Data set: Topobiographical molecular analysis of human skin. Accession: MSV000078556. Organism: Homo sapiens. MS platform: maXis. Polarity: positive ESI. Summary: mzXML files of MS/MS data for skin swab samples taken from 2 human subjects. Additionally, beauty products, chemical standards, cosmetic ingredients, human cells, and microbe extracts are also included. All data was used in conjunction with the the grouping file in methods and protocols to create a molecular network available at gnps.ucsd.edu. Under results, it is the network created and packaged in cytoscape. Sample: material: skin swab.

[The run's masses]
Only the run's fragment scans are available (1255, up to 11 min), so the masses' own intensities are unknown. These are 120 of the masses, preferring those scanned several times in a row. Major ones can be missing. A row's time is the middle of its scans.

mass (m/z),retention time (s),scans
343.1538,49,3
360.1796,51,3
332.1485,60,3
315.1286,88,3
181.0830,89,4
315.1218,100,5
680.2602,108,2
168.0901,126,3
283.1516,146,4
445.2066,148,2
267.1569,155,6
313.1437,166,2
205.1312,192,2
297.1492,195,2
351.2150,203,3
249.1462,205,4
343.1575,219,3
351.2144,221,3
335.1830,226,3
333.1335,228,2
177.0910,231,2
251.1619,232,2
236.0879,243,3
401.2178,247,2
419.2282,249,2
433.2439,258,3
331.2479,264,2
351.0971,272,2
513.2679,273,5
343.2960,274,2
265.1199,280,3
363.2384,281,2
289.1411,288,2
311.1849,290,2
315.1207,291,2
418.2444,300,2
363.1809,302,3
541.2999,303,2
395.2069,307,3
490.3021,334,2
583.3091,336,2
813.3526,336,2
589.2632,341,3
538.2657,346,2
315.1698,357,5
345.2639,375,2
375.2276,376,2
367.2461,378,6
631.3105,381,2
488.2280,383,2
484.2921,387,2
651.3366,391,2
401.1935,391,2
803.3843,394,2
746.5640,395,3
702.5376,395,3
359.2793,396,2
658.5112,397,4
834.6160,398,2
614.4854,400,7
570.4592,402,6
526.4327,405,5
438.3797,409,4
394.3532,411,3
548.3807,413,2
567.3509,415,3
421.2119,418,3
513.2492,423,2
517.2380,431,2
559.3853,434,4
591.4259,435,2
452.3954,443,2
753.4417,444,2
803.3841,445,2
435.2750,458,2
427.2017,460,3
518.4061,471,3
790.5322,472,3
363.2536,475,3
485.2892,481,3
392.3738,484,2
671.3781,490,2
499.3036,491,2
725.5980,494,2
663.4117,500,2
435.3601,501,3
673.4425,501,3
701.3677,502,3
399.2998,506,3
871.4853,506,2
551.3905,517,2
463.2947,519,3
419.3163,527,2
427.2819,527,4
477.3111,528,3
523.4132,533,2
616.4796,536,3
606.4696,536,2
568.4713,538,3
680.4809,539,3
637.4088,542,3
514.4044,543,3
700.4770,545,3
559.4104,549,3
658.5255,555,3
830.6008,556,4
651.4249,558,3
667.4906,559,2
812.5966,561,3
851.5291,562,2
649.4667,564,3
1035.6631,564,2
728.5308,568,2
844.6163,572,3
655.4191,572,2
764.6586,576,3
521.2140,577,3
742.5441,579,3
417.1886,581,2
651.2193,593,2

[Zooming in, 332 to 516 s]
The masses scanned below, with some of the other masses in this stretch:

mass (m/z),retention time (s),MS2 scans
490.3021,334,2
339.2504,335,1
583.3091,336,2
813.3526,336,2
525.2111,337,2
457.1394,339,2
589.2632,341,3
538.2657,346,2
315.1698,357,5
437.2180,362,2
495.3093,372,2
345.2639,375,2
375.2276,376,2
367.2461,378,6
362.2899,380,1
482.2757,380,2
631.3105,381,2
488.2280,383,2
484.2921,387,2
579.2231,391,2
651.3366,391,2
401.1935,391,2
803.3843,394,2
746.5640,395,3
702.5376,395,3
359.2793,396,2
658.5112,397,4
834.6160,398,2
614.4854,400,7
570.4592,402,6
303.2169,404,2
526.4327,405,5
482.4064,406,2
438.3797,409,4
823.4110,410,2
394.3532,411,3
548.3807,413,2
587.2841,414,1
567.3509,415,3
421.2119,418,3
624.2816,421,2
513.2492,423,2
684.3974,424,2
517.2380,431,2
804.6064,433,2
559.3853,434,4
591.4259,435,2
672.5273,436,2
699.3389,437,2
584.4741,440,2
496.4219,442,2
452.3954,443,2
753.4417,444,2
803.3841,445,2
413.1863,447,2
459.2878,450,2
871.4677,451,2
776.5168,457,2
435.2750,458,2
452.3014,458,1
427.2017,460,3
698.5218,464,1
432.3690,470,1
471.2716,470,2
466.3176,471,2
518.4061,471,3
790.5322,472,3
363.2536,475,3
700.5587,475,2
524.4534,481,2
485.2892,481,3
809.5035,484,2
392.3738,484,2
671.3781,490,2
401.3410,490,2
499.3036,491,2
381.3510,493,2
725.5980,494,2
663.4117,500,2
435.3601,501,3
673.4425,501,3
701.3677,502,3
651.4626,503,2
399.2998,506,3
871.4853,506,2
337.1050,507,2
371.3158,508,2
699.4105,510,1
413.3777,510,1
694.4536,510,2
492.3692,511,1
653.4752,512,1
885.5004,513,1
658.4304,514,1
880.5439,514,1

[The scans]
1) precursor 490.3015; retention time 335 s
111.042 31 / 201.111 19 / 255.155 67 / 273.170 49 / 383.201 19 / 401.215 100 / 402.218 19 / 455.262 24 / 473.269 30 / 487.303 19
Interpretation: Ion formula probably C24H44NO9+.
Peaks:
m/z 473.269 C24H41O9+ loss of NH3
m/z 455.262 C24H39O8+ loss of H2O + NH3
m/z 401.215 C20H33O8+ loss of C4H11NO
m/z 273.170 C14H25O5+
m/z 255.155 C14H23O4+
m/z 201.111 C10H17O4+
m/z 111.042 C6H7O2+

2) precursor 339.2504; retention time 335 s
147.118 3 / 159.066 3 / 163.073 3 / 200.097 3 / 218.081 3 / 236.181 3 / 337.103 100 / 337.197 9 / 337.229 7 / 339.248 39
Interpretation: Ion formula probably C18H36NaO4+. This scan alone may not settle the call. Much of the strong signal is not assigned to this ion.

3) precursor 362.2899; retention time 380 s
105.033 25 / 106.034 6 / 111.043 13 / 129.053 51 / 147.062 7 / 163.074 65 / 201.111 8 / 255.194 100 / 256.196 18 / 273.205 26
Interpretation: Likely formula C19H36O5 ([M+NH4]+, ion C19H40NO5+). Class: Fatty Acyls.
Peaks:
m/z 273.205 C15H29O4+ loss of C4H11NO
m/z 163.074 C10H11O2+
m/z 129.053 C6H9O3+
m/z 111.043 C6H7O2+
m/z 105.033 C7H5O+

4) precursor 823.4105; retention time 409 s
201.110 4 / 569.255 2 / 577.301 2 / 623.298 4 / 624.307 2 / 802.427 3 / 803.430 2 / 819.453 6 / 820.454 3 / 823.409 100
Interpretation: Ion formula probably C40H64NaO16+. This ion alone may not settle the call.

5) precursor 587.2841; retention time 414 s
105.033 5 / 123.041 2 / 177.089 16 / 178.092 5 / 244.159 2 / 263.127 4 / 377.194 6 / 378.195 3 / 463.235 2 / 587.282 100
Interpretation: Ion formula probably C30H44NaO10+.
Peaks:
m/z 587.282 C30H44NaO10+ (precursor)
m/z 463.235 C25H35O8+
m/z 263.127 C15H19O4+
m/z 123.041 C5H8NaO2+
m/z 105.033 C7H5O+

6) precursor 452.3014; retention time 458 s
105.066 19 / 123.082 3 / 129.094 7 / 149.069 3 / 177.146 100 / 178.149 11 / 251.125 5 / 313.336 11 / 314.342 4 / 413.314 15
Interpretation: Likely formula C25H38O6 ([M+NH4]+, ion C25H42NO6+). This scan alone may not settle the call.
Peaks:
m/z 251.125 C14H19O4+
m/z 177.146 C9H21O3+

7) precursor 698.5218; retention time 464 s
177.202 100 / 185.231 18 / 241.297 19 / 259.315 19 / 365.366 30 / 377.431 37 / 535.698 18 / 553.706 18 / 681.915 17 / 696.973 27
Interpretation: Ion formula probably C36H74NO11+. What was isolated is the M+2 isotope of that ion.

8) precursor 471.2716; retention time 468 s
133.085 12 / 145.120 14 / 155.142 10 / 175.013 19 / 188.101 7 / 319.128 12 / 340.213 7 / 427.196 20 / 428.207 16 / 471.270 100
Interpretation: Ion formula probably C26H40NaO6+. This ion alone may not settle the call.

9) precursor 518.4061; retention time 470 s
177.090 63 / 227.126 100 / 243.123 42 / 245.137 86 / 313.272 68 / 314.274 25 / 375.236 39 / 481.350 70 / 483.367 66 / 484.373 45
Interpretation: Ion formula probably C28H56NO7+.
Peaks:
m/z 483.367 C28H51O6+ loss of H2O + NH3
m/z 375.236 C19H35O7+
m/z 313.272 C19H37O3+
m/z 245.137 C12H21O5+
m/z 243.123 C12H19O5+
m/z 227.126 C12H19O4+
m/z 177.090 C11H13O2+

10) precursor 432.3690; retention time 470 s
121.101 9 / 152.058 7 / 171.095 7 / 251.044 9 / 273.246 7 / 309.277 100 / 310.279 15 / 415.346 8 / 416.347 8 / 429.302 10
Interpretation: Ion formula probably C24H50NO5+. Much of the strong signal is not assigned to this ion.

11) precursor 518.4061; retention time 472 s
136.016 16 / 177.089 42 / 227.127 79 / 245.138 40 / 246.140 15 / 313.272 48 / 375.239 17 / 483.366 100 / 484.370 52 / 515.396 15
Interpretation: Ion formula probably C28H56NO7+.
Peaks:
m/z 483.366 C28H51O6+ loss of H2O + NH3
m/z 375.239 C19H35O7+
m/z 313.272 C19H37O3+
m/z 245.138 C12H21O5+
m/z 227.127 C12H19O4+
m/z 177.089 C11H13O2+

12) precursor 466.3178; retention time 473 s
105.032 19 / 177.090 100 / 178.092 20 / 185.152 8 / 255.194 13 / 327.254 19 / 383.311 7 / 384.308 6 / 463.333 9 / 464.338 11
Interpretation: Likely formula C26H40O6 ([M+NH4]+, ion C26H44NO6+).
Peaks:
m/z 384.308 C22H42NO4+ loss of C4H2O2
m/z 383.311 C23H43O4+ loss of C3HNO2
m/z 255.194 C15H27O3+
m/z 185.152 C11H21O2+
m/z 177.090 C11H13O2+
m/z 105.032 C7H5O+

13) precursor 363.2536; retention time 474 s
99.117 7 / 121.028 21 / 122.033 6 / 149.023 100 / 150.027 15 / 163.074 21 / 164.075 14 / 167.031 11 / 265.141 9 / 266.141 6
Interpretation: Likely formula C22H34O4 ([M+H]+, ion C22H35O4+). Class: Benzene and substituted derivatives.
Candidates for C22H34O4 [M+H]+, with the chance of each:
diheptyl benzene-1,4-dicarboxylate, CCCCCCCOC(=O)c1ccc(C(=O)OCCCCCCC)cc1 (0.09)
bis(5-methylhexyl) benzene-1,4-dicarboxylate, CC(C)CCCCOC(=O)c1ccc(C(=O)OCCCCC(C)C)cc1 (0.05)
Diheptyl phthalate, CCCCCCCOC(=O)c1ccccc1C(=O)OCCCCCCC (0.05)
bis(2,4-dimethylpentan-3-yl) benzene-1,4-dicarboxylate, CC(C)C(OC(=O)c1ccc(C(=O)OC(C(C)C)C(C)C)cc1)C(C)C (0.05)
bis(2-methylhexyl) benzene-1,4-dicarboxylate, CCCCC(C)COC(=O)c1ccc(C(=O)OCC(C)CCCC)cc1 (0.03)
none of these (0.73)
Peaks:
m/z 265.141 C15H21O4+ loss of C7H14
m/z 163.074 C10H11O2+
m/z 149.023 C8H5O3+
m/z 121.028 C7H5O2+
m/z 99.117 C7H15+

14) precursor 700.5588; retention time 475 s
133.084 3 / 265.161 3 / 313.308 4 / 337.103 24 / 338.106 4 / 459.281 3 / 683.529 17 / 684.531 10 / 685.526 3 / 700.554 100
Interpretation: Likely formula C36H74O11 ([M+NH4]+, ion C36H78NO11+).

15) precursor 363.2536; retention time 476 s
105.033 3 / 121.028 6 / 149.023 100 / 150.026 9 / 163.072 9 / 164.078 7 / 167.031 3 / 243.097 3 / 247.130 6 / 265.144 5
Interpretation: Likely formula C22H34O4 ([M+H]+, ion C22H35O4+).
Candidates for C22H34O4 [M+H]+, with the chance of each:
diheptyl benzene-1,4-dicarboxylate, CCCCCCCOC(=O)c1ccc(C(=O)OCCCCCCC)cc1 (0.09)
bis(5-methylhexyl) benzene-1,4-dicarboxylate, CC(C)CCCCOC(=O)c1ccc(C(=O)OCCCCC(C)C)cc1 (0.05)
Diheptyl phthalate, CCCCCCCOC(=O)c1ccccc1C(=O)OCCCCCCC (0.05)
bis(2,4-dimethylpentan-3-yl) benzene-1,4-dicarboxylate, CC(C)C(OC(=O)c1ccc(C(=O)OC(C(C)C)C(C)C)cc1)C(C)C (0.05)
bis(2-methylhexyl) benzene-1,4-dicarboxylate, CCCCC(C)COC(=O)c1ccc(C(=O)OCC(C)CCCC)cc1 (0.03)
none of these (0.73)
Peaks:
m/z 265.144 C15H21O4+ loss of C7H14
m/z 247.130 C15H19O3+
m/z 149.023 C8H5O3+
m/z 121.028 C7H5O2+

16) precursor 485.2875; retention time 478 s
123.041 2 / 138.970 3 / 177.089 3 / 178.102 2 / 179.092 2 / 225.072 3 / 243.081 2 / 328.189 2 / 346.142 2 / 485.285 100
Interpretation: The ion is C27H42NaO6+. This ion alone may not settle the call.

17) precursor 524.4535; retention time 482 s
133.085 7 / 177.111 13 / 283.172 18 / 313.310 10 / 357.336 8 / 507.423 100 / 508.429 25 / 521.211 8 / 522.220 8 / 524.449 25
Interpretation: Likely formula C28H58O7 ([M+NH4]+, ion C28H62NO7+). Class: Organooxygen compounds. This scan alone may not settle the call.
Candidates for C28H58O7 [M+NH4]+, with the chance of each:
CCCCCCCCCCCCCCCCOCCOCCOCCOCCOCCOCCO (0.47)
none of these (0.53)
Peaks:
m/z 524.449 C28H62NO7+ (precursor)
m/z 507.423 C28H59O7+ loss of NH3
m/z 283.172 C12H27O7+

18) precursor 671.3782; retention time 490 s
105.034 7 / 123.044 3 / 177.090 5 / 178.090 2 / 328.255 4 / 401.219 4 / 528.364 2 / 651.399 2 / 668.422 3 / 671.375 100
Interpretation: Likely formula C36H56O10 ([M+Na]+, ion C36H56NaO10+). This ion alone may not settle the call.
Peaks:
m/z 671.375 C36H56NaO10+ (precursor)
m/z 401.219 C20H33O8+
m/z 177.090 C11H13O2+
m/z 123.044 C7H7O2+
m/z 105.034 C7H5O+

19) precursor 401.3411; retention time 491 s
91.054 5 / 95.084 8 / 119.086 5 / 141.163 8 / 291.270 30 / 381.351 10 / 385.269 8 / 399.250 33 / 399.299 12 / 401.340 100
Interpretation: Ion formula probably C27H45O2+.

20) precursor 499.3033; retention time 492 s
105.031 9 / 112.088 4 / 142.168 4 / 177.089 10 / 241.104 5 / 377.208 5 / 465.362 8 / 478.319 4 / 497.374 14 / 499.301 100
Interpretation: The ion is C28H44NaO6+. This ion alone may not settle the call.

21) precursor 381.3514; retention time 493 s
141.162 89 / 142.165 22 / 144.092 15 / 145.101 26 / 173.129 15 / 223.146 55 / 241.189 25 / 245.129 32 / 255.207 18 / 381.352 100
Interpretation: Ion formula probably C28H45+. This scan alone may not settle the call.

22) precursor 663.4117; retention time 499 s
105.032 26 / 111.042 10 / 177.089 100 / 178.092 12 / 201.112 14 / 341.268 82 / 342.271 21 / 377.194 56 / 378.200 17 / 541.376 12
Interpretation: Ion formula probably C37H59O10+. This ion alone may not settle the call.
Peaks:
m/z 541.376 C30H53O8+
m/z 377.194 C21H29O6+
m/z 341.268 C20H37O4+
m/z 201.112 C10H17O4+
m/z 177.089 C11H13O2+
m/z 111.042 C6H7O2+
m/z 105.032 C7H5O+

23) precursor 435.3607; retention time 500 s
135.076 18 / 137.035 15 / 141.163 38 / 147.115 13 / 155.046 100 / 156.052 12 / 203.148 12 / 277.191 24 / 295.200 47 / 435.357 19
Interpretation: Ion formula probably C24H52O4P+. This scan alone may not settle the call.
Peaks:
m/z 435.357 C24H52O4P+ (precursor)
m/z 295.200 C14H32O4P+
m/z 277.191 C14H30O3P+
m/z 155.046 C4H12O4P+
m/z 147.115 C11H15+
m/z 141.163 C10H21+
m/z 137.035 C4H10O3P+

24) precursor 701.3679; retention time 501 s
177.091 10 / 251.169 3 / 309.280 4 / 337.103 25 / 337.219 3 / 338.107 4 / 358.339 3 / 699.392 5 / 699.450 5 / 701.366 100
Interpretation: Likely formula C37H58O10 ([M+K]+, ion C37H58KO10+). This ion alone may not settle the call.
Peaks:
m/z 701.366 C37H58KO10+ (precursor)
m/z 337.219 C16H33O7+
m/z 309.280 C20H37O2+
m/z 177.091 C11H13O2+

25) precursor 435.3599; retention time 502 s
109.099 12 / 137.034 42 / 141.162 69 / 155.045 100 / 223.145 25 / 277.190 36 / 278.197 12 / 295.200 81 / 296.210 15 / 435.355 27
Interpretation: Likely formula C24H51O4P ([M+H]+, ion C24H52O4P+).
Peaks:
m/z 435.355 C24H52O4P+ (precursor)
m/z 295.200 C14H32O4P+
m/z 277.190 C14H30O3P+
m/z 155.045 C4H12O4P+
m/z 141.162 C10H21+
m/z 137.034 C4H10O3P+
m/z 109.099 C8H13+

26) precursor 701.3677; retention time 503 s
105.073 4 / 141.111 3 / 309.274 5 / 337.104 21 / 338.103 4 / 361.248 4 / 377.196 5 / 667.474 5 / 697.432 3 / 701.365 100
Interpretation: Ion formula probably C37H58KO10+. This ion alone may not settle the call.
Peaks:
m/z 701.365 C37H58KO10+ (precursor)
m/z 377.196 C21H29O6+
m/z 309.274 C20H37O2+

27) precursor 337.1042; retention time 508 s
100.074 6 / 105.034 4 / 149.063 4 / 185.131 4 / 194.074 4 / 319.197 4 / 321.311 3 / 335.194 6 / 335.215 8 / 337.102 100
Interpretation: Ion formula probably C18H18NaO5+.

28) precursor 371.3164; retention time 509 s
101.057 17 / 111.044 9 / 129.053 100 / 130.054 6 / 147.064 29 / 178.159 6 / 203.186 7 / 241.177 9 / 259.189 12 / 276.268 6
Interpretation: Tentatively Di(2-ethylhexyl) adipate, CCCCC(CC)COC(=O)CCCCC(=O)OCC(CC)CCCC (C22H42O4, [M+H]+). Class: Fatty Acyls. This scan alone may not settle the call.
Candidates for C22H42O4 [M+H]+, with the chance of each:
Di(2-ethylhexyl) adipate, CCCCC(CC)COC(=O)CCCCC(=O)OCC(CC)CCCC (0.51)
Dioctyl adipate, CCCCCCCCOC(=O)CCCCC(=O)OCCCCCCCC (0.08)
none of these (0.41)
Peaks:
m/z 259.189 C14H27O4+
m/z 241.177 C14H25O3+
m/z 147.064 C6H11O4+
m/z 129.053 C6H9O3+
m/z 111.044 C6H7O2+

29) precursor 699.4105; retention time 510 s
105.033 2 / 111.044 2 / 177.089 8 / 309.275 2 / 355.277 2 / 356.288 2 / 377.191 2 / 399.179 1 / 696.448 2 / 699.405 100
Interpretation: Ion formula probably C38H60NaO10+. This ion alone may not settle the call.
Peaks:
m/z 699.405 C38H60NaO10+ (precursor)
m/z 355.277 C19H40NaO4+
m/z 111.044 C6H7O2+
m/z 105.033 C7H5O+

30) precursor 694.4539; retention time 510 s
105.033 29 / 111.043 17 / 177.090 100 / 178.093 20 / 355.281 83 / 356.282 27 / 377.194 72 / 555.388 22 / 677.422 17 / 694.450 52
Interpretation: Likely formula C38H60O10 ([M+NH4]+, ion C38H64NO10+).
Peaks:
m/z 694.450 C38H64NO10+ (precursor)
m/z 677.422 C38H61O10+ loss of NH3
m/z 555.388 C31H55O8+
m/z 377.194 C21H29O6+
m/z 355.281 C21H39O4+
m/z 177.090 C11H13O2+
m/z 111.043 C6H7O2+
m/z 105.033 C7H5O+

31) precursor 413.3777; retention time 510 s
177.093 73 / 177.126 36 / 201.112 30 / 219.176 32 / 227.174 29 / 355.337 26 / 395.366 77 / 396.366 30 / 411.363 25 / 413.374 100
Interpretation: Ion formula probably C29H49O+.

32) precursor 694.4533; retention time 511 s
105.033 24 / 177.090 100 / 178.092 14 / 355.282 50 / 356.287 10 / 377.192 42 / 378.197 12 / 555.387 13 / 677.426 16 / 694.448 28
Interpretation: Likely formula C38H60O10 ([M+NH4]+, ion C38H64NO10+).
Peaks:
m/z 694.448 C38H64NO10+ (precursor)
m/z 677.426 C38H61O10+ loss of NH3
m/z 555.387 C31H55O8+
m/z 377.192 C21H29O6+
m/z 355.282 C21H39O4+
m/z 177.090 C11H13O2+
m/z 105.033 C7H5O+

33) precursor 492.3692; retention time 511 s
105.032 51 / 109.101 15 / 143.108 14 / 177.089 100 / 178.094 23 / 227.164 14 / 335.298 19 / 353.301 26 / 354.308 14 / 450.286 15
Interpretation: Ion formula probably C29H50NO5+.
Peaks:
m/z 353.301 C22H41O3+
m/z 227.164 C13H23O3+
m/z 177.089 C11H13O2+
m/z 143.108 C8H15O2+
m/z 109.101 C8H13+
m/z 105.032 C7H5O+

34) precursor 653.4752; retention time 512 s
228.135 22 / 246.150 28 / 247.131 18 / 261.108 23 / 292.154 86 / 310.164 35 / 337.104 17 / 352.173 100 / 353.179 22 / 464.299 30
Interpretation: Ion formula probably C36H65N2O8+. This scan alone may not settle the call.
Peaks:
m/z 464.299 C26H42NO6+
m/z 352.173 C18H26NO6+
m/z 310.164 C16H24NO5+
m/z 292.154 C16H22NO4+
m/z 247.131 C15H19O3+
m/z 246.150 C15H20NO2+
m/z 228.135 C15H18NO+

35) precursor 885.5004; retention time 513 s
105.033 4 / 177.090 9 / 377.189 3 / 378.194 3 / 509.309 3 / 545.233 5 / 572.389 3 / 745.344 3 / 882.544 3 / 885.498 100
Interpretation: Ion formula probably C47H74NaO14+.
Peaks:
m/z 885.498 C47H74NaO14+ (precursor)
m/z 745.344 C37H54NaO14+
m/z 177.090 C11H13O2+
m/z 105.033 C7H5O+

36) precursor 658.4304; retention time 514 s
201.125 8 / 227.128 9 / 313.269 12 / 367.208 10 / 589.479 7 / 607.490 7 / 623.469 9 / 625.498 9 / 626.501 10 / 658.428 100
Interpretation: Ion formula probably C36H61NNaO8+. This ion alone may not settle the call.
Peaks:
m/z 658.428 C36H61NNaO8+ (precursor)
m/z 313.269 C19H37O3+
m/z 227.128 C12H19O4+

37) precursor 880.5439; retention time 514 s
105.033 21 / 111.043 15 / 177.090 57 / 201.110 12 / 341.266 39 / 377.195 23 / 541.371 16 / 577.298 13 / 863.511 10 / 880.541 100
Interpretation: Likely formula C47H74O14 ([M+NH4]+, ion C47H78NO14+).
Peaks:
m/z 880.541 C47H78NO14+ (precursor)
m/z 863.511 C47H75O14+ loss of NH3
m/z 577.298 C31H45O10+
m/z 541.371 C30H53O8+
m/z 377.195 C21H29O6+
m/z 341.266 C20H37O4+
m/z 201.110 C10H17O4+
m/z 177.090 C11H13O2+
m/z 111.043 C6H7O2+
m/z 105.033 C7H5O+

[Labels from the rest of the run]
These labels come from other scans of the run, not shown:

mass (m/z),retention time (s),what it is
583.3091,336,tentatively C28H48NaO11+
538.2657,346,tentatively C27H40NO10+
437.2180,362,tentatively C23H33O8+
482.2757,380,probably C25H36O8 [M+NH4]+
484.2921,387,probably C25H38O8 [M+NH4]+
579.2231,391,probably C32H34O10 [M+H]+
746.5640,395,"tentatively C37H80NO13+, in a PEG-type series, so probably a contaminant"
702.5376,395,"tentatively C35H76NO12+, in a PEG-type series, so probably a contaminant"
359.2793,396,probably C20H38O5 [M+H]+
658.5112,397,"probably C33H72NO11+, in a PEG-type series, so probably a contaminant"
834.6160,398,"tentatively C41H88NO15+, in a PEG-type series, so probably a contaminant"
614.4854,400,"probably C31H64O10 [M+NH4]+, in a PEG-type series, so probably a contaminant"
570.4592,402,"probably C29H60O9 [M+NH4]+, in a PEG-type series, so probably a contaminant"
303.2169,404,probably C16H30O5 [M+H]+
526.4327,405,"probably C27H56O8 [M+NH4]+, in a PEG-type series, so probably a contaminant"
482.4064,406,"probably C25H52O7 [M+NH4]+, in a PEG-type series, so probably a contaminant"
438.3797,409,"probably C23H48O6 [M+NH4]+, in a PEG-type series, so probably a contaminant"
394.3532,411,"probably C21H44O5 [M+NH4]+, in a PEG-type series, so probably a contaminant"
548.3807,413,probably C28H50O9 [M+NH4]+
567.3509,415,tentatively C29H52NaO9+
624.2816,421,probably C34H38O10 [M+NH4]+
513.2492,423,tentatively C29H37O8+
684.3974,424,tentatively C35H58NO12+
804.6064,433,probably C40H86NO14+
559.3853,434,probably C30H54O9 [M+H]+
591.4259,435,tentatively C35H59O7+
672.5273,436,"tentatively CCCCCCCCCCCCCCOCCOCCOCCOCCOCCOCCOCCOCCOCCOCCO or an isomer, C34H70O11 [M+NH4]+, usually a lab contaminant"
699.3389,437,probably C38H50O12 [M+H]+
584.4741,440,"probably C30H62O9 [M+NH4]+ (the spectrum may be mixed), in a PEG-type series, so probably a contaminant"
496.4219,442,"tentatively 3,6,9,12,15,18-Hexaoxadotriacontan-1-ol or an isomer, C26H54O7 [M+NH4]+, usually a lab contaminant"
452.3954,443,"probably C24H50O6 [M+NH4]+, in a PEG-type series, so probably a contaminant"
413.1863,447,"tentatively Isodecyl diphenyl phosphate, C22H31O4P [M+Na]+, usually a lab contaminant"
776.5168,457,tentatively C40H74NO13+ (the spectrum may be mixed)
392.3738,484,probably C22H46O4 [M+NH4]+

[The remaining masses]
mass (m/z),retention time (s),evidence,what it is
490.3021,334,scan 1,tentatively C24H44NO9+
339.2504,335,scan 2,tentatively C18H36NaO4+ (the spectrum may be mixed)
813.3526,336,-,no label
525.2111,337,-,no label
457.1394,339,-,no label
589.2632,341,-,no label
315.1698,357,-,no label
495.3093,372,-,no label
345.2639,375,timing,probably [M+H]+ of the molecule that gives 362.2899 (C19H36O5)
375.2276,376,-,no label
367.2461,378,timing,probably [M+Na]+ of the molecule that gives 362.2899 (C19H36O5)
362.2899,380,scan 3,probably C19H36O5 [M+NH4]+
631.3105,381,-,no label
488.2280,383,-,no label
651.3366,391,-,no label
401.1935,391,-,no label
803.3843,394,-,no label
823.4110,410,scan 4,tentatively C40H64NaO16+
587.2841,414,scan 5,tentatively C30H44NaO10+
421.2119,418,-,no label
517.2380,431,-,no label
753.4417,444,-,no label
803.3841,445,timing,"probably [2M+Na]+ of the molecule that gives 413.1863 (tentatively Isodecyl diphenyl phosphate), usually a lab contaminant"
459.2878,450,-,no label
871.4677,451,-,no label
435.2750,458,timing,probably [M+H]+ of the molecule that gives 452.3014 (C25H38O6)
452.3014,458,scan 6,probably C25H38O6 [M+NH4]+
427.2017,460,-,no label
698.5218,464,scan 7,perhaps an isotope peak of C36H74NO11+
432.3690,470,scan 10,tentatively C24H50NO5+ (the spectrum may be mixed)
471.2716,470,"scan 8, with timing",probably [M+Na]+ of the molecule that gives 466.3176 (C26H40O6)
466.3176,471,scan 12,probably C26H40O6 [M+NH4]+
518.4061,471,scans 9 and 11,tentatively C28H56NO7+
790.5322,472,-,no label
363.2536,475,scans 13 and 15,probably C22H34O4 [M+H]+
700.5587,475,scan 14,probably C36H74O11 [M+NH4]+
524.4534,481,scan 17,probably C28H58O7 [M+NH4]+
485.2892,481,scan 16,probably C27H42NaO6+
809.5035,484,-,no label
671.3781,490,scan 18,probably C36H56O10 [M+Na]+
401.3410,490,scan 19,tentatively C27H45O2+
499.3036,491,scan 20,probably C28H44NaO6+
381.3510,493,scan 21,tentatively C28H45+
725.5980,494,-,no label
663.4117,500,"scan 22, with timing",probably [M+H]+ of the molecule that gives 701.3677 (C37H58O10)
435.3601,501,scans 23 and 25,probably C24H51O4P [M+H]+
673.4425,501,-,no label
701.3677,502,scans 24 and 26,probably C37H58O10 [M+K]+
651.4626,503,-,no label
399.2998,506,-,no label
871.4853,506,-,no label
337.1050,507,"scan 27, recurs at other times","tentatively C18H18NaO5+ (perhaps background, or a peak's tail)"
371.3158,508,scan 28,"tentatively Di(2-ethylhexyl) adipate, C22H42O4 [M+H]+, usually a lab contaminant"
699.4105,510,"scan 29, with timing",probably [M+Na]+ of the molecule that gives 694.4536 (C38H60O10)
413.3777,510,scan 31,tentatively C29H49O+
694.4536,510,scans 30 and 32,probably C38H60O10 [M+NH4]+
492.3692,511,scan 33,tentatively C29H50NO5+
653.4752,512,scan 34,tentatively C36H65N2O8+
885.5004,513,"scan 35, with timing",probably [M+Na]+ of the molecule that gives 880.5439 (C47H74O14)
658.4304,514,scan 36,tentatively C36H61NNaO8+
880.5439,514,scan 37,probably C47H74O14 [M+NH4]+

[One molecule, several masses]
- At 380 s, 3 masses probably come from one molecule, C19H36O5: 362.2899 [M+NH4]+, 345.2639 [M+H]+ and 367.2461 [M+Na]+.
- At 447 s, 2 masses probably come from one molecule, tentatively Isodecyl diphenyl phosphate (C22H31O4P), usually a lab contaminant: 413.1863 [M+Na]+ and 803.3841 [2M+Na]+.
- At 458 s, 2 masses probably come from one molecule, C25H38O6: 452.3014 [M+NH4]+ and 435.2750 [M+H]+.
- At 471 s, 2 masses probably come from one molecule, C26H40O6: 466.3176 [M+NH4]+ and 471.2716 [M+Na]+.
- At 502 s, 2 masses probably come from one molecule, C37H58O10: 701.3677 [M+K]+ and 663.4117 [M+H]+.
- At 510 s, 2 masses probably come from one molecule, C38H60O10: 694.4536 [M+NH4]+ and 699.4105 [M+Na]+.
- At 514 s, 2 masses probably come from one molecule, C47H74O14: 880.5439 [M+NH4]+ and 885.5004 [M+Na]+.